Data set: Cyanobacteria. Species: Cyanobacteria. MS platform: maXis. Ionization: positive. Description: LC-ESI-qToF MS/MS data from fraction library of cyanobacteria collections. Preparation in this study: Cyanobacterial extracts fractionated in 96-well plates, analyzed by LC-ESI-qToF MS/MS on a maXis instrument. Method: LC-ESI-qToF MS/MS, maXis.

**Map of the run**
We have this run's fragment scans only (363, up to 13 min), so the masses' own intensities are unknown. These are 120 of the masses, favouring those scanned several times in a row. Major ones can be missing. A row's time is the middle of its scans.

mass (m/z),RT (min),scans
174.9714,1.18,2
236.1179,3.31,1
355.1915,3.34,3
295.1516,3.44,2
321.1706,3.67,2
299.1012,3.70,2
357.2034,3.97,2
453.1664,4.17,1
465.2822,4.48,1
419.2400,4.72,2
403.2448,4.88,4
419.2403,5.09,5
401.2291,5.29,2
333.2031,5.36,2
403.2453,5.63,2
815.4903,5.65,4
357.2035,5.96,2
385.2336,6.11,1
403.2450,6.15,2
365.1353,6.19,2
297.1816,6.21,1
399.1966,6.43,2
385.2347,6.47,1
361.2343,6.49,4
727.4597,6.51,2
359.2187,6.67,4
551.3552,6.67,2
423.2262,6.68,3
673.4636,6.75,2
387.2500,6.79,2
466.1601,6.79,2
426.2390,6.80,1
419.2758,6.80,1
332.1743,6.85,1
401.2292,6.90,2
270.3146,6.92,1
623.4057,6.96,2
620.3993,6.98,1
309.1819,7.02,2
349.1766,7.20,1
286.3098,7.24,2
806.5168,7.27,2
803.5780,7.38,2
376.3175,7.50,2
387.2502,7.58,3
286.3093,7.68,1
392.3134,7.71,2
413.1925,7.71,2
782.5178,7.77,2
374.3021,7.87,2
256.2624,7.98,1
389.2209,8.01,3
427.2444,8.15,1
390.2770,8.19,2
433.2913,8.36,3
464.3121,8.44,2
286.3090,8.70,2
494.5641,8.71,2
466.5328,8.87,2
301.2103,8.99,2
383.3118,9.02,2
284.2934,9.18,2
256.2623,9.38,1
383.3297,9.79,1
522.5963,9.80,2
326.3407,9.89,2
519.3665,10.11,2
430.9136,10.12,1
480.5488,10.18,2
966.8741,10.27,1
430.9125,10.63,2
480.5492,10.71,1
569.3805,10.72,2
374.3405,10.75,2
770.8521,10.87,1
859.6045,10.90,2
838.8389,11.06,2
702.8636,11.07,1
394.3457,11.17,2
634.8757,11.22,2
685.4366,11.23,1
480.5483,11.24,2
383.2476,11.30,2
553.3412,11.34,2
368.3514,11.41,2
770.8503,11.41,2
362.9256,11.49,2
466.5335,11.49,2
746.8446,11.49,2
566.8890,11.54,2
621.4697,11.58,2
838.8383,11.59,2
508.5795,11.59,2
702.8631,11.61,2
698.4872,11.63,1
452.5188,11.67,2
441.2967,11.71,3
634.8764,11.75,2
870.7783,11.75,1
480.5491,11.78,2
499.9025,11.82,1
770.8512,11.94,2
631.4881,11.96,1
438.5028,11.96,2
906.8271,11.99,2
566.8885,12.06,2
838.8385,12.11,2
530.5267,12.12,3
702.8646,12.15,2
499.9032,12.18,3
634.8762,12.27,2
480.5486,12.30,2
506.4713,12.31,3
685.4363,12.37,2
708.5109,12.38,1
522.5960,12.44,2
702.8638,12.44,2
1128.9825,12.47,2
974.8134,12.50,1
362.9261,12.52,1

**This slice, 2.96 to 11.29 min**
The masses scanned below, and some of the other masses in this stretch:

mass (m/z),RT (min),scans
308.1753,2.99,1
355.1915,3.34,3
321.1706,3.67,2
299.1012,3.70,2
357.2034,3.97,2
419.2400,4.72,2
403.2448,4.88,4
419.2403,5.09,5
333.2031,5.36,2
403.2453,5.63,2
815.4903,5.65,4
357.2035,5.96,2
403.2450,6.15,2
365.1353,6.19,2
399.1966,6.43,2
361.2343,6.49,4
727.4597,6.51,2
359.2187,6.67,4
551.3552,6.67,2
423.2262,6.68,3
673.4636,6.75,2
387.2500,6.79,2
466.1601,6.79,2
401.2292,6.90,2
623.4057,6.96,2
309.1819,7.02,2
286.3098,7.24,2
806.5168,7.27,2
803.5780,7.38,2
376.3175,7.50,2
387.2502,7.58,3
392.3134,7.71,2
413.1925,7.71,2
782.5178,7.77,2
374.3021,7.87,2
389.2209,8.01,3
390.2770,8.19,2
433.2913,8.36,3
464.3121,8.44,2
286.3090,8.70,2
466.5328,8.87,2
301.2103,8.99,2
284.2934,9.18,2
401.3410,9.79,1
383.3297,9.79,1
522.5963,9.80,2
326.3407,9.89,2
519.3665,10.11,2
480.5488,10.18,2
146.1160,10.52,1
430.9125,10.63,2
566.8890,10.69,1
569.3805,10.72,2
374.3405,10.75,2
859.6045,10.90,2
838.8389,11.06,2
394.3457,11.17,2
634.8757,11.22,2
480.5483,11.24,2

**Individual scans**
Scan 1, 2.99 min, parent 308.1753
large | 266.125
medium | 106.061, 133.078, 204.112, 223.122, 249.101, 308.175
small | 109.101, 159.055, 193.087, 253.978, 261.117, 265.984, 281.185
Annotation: C19H22N3O+; most likely C19H21N3O as [M+H]+. No structure assigned. (p = 0.80).
Fragment ions: 308.175 = C19H22N3O+ precursor; 266.125 = C16H16N3O+; 249.101 = C16H13N2O+; 223.122 = C15H15N2+; 204.112 = C11H14N3O+; 159.055 = C9H7N2O+; 109.101 = C8H13+

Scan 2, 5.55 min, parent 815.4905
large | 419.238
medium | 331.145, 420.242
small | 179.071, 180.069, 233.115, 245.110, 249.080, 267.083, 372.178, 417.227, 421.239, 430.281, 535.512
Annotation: Best ion formula, uncertain: C44H72NaO12+. (p = 0.58).
Fragment ions: 179.071 = C10H11O3+

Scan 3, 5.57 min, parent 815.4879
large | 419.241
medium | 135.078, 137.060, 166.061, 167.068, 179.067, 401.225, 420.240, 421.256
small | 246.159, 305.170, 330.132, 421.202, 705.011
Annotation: Best ion formula, uncertain: C43H68N5O8S+. What was isolated is the M+1 isotope of that ion. (p = 0.60)

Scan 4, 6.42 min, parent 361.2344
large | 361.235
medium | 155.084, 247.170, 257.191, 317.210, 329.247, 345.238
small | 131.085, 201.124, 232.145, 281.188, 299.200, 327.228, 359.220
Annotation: Best ion formula, uncertain: C22H33O4+. Another ion of the same compound would help confirm this.

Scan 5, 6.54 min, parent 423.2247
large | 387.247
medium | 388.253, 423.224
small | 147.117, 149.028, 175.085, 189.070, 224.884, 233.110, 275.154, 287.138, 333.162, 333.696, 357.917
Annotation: Best ion formula, uncertain: C22H37ClNaO4+. (p = 0.58).
Chance of each structure for C22H37ClO4 [M+Na]+: nocloprost, CCCCC(C)(C)C(O)C=CC1C(O)CC(Cl)C1CC=CCCCC(=O)O 48%; something else 52%
Fragment ions: 387.247 = C22H36NaO4+; 147.117 = C11H15+

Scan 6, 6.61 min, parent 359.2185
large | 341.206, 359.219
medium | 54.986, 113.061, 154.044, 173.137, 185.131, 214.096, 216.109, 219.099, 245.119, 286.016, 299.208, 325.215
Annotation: Ion formula C20H32NaO4+; adduct and structure open. A better scan would help confirm this.

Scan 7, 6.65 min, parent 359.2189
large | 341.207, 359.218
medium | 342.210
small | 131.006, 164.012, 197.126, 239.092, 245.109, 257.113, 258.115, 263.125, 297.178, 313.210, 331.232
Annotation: C20H32NaO4+; most likely C20H32O4 as [M+Na]+. No structure assigned. (p = 0.81).
Fragment ions: 359.218 = C20H32NaO4+ precursor; 341.207 = C20H30NaO3+; 257.113 = C14H18NaO3+

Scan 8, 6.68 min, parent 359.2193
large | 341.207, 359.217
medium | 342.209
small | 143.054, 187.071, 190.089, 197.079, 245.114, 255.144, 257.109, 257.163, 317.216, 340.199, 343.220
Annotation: C20H32NaO4+; most likely C20H32O4 as [M+Na]+. No structure assigned. (p = 0.81).
Fragment ions: 359.217 = C20H32NaO4+ precursor; 341.207 = C20H30NaO3+; 245.114 = C13H18NaO3+

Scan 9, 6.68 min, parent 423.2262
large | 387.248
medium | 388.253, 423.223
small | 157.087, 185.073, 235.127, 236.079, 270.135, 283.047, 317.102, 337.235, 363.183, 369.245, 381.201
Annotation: [M+Na]+ of C22H37ClO4; best candidate, uncertain: nocloprost, CCCCC(C)(C)C(O)C=CC1C(O)CC(Cl)C1CC=CCCCC(=O)O. A better scan would help confirm this. (p = 0.65).
Chance of each structure for C22H37ClO4 [M+Na]+: nocloprost, CCCCC(C)(C)C(O)C=CC1C(O)CC(Cl)C1CC=CCCCC(=O)O 65%; something else 35%
Fragment ions: 423.223 = C22H37ClNaO4+ precursor; 387.248 = C22H36NaO4+; 235.127 = C15H20Cl+; 185.073 = C10H14ClO+; 157.087 = C8H13O3+

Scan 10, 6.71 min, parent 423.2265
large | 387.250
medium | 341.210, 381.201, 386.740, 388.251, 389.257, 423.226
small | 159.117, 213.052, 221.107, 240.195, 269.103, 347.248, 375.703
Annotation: Likely nocloprost, CCCCC(C)(C)C(O)C=CC1C(O)CC(Cl)C1CC=CCCCC(=O)O (C22H37ClO4, [M+Na]+). (p = 0.71).
Chance of each structure for C22H37ClO4 [M+Na]+: nocloprost, CCCCC(C)(C)C(O)C=CC1C(O)CC(Cl)C1CC=CCCCC(=O)O 71%; something else 29%
Fragment ions: 423.226 = C22H37ClNaO4+ precursor; 387.250 = C22H36NaO4+; 159.117 = C12H15+

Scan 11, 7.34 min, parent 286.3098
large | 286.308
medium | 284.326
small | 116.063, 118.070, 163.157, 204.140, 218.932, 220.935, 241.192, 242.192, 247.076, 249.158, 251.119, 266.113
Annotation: Best ion formula, uncertain: C18H40NO+. A better scan would help confirm this.

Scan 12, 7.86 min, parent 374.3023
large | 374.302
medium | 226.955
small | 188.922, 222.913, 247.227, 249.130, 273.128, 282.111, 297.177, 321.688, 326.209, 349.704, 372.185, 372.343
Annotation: Best ion formula, uncertain: C22H41NNaO2+. Another ion of the same compound would help confirm this.

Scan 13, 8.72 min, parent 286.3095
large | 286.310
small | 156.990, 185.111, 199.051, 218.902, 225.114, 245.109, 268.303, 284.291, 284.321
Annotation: Ion formula C18H40NO+; adduct and structure open. A better scan would help confirm this.

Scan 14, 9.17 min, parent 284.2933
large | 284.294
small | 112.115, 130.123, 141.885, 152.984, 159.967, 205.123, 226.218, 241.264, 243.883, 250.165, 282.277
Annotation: Best ion formula, uncertain: C18H38NO+.

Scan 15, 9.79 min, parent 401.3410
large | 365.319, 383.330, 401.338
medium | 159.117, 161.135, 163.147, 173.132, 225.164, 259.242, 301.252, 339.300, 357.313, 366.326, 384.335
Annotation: Ion formula C27H45O2+; adduct and structure open. (p = 1.00).
Chance of each structure: alfacalcidol, C=C1C(=CC=C2CCCC3(C)C2CCC3C(C)CCCC(C)C)CC(O)CC1O as [M+H]+ 40%; 7-Dehydrocholesterol 5,6-oxide, CC(C)CCCC(C)C1CCC2C3=CC4OC45CC(O)CCC5(C)C3CCC21C as [M+H]+ 11%; 7-Oxocholesterol, CC(C)CCCC(C)C1CCC2C3C(=O)C=C4CC(O)CCC4(C)C3CCC12C as [M+H]+ 7%; CC(C)CCCC(C)C1CCC2C3C(C=O)=C4CC(O)CCC4(C)C3CCC12C as [M+H]+ 6%; cholestan-6-oxo-3,5-diol (LMST01010126), CC(C)CCCC(C)C1CCC2C3CC(=O)C4(O)CC(O)CCC4(C)C3CCC12C as [M+H-H2O]+ 5%; something else 31%
Fragment ions: 401.338 = C27H45O2+ precursor; 383.330 = C27H43O+; 365.319 = C27H41+; 357.313 = C25H41O+; 301.252 = C21H33O+; 259.242 = C19H31+; 173.132 = C13H17+; 163.147 = C12H19+; 159.117 = C12H15+

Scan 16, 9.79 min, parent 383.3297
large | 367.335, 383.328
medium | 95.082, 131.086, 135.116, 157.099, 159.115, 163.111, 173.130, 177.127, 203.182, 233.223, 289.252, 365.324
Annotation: Ion formula C27H43O+; adduct and structure open.

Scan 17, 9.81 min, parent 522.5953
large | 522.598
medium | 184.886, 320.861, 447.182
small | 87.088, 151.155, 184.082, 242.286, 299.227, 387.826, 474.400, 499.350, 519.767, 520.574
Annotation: Best ion formula, uncertain: C36H76N+. A better scan would help confirm this.

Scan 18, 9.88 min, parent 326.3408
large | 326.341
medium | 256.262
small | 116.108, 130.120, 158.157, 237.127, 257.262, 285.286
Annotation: [M+H]+ of C21H43NO; a weak lead is amylamine-C16:0, CCCCCCCCCCCCCCCC(=O)NCCCCC or something close to it. A better scan would help confirm this. (p = 0.68).
Chance of each structure for C21H43NO [M+H]+: amylamine-C16:0, CCCCCCCCCCCCCCCC(=O)NCCCCC 13%; N-dodecylnonanamide, CCCCCCCCCCCCNC(=O)CCCCCCCC 8%; N-(3-methylbutyl)hexadecanamide, CCCCCCCCCCCCCCCC(=O)NCCC(C)C 7%; something else 72%
Fragment ions: 326.341 = C21H44NO+ precursor; 256.262 = C16H34NO+; 116.108 = C6H14NO+

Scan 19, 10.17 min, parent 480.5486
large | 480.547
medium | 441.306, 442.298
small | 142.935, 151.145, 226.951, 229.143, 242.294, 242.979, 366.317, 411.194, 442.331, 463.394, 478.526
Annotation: Best ion formula, uncertain: C33H70N+. A better scan would help confirm this.

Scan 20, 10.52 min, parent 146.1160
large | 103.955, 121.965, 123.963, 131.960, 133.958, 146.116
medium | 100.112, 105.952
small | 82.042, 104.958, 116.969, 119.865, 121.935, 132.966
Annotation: Reads as inorganic or metal-containing ion. (p = 0.80)

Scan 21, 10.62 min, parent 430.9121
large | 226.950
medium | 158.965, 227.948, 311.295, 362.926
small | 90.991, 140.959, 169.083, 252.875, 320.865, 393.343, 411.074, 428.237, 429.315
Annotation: Reads as salt cluster ion. (p = 0.80)

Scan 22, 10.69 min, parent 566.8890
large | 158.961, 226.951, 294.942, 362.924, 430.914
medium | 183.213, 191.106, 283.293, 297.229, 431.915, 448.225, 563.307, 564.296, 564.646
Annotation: Reads as salt cluster ion. A better scan would help confirm this. (p = 0.74)

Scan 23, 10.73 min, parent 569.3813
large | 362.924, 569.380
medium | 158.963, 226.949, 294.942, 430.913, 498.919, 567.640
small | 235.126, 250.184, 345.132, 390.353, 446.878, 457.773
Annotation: Best ion formula, uncertain: C33H54NaO6+. Another ion of the same compound would help confirm this. Some main peaks are unassigned, so the spectrum may be mixed.

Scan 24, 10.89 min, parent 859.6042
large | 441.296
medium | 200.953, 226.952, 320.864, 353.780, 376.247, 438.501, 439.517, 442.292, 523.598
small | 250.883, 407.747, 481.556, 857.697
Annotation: Ion formula C52H84NaO8+; adduct and structure open. A better scan would help confirm this.

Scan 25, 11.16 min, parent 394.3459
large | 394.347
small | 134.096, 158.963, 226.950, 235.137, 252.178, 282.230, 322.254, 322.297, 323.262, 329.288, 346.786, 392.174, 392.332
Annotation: Best ion formula, uncertain: C28H44N+.

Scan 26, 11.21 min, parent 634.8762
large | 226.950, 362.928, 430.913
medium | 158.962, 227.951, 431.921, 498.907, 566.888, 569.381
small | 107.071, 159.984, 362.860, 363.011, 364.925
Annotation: Reads as salt cluster ion. (p = 0.80)

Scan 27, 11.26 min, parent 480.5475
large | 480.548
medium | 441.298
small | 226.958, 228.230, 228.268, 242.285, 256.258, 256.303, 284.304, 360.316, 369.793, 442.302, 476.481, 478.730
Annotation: Best ion formula, uncertain: C33H70N+. A better scan would help confirm this.

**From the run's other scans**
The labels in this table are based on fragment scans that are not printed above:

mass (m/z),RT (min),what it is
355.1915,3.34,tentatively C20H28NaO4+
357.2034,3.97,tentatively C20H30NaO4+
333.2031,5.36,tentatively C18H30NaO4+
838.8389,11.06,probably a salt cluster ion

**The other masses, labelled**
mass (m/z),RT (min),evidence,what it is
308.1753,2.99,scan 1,probably C19H21N3O [M+H]+
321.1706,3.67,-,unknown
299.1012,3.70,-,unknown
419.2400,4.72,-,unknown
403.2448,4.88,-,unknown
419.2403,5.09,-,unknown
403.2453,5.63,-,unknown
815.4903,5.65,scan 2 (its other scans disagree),tentatively C44H72NaO12+
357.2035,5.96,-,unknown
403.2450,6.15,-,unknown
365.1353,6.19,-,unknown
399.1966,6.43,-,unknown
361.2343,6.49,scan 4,tentatively C22H33O4+
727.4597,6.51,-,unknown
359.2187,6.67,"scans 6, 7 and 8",probably C20H32O4 [M+Na]+
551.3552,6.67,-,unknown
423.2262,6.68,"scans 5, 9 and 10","likely nocloprost, C22H37ClO4 [M+Na]+"
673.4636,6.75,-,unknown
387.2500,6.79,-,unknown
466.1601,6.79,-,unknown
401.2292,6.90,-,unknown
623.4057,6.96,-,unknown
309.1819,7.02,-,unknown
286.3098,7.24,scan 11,tentatively C18H40NO+
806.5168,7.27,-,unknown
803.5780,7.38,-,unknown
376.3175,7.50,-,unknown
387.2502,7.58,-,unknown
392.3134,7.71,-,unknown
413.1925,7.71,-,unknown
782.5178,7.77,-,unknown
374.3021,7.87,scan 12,tentatively C22H41NNaO2+
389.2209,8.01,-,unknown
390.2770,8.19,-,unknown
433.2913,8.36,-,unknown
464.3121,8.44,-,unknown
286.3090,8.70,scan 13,probably C18H40NO+
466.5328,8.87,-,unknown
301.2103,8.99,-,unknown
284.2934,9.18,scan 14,tentatively C18H38NO+
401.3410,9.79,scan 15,C27H45O2+
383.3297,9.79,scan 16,probably C27H43O+
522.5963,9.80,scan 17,tentatively C36H76N+
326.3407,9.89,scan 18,"tentatively amylamine-C16:0 or an isomer, C21H43NO [M+H]+, usually a lab contaminant"
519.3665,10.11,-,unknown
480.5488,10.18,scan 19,tentatively C33H70N+
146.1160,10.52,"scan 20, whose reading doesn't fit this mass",unknown
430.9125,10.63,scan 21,probably a salt cluster ion
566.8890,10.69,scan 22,probably a salt cluster ion
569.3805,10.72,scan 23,tentatively C33H54NaO6+ (the spectrum may be mixed)
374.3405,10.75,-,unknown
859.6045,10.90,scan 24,probably C52H84NaO8+
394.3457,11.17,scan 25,tentatively C28H44N+
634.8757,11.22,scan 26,probably a salt cluster ion
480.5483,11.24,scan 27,tentatively C33H70N+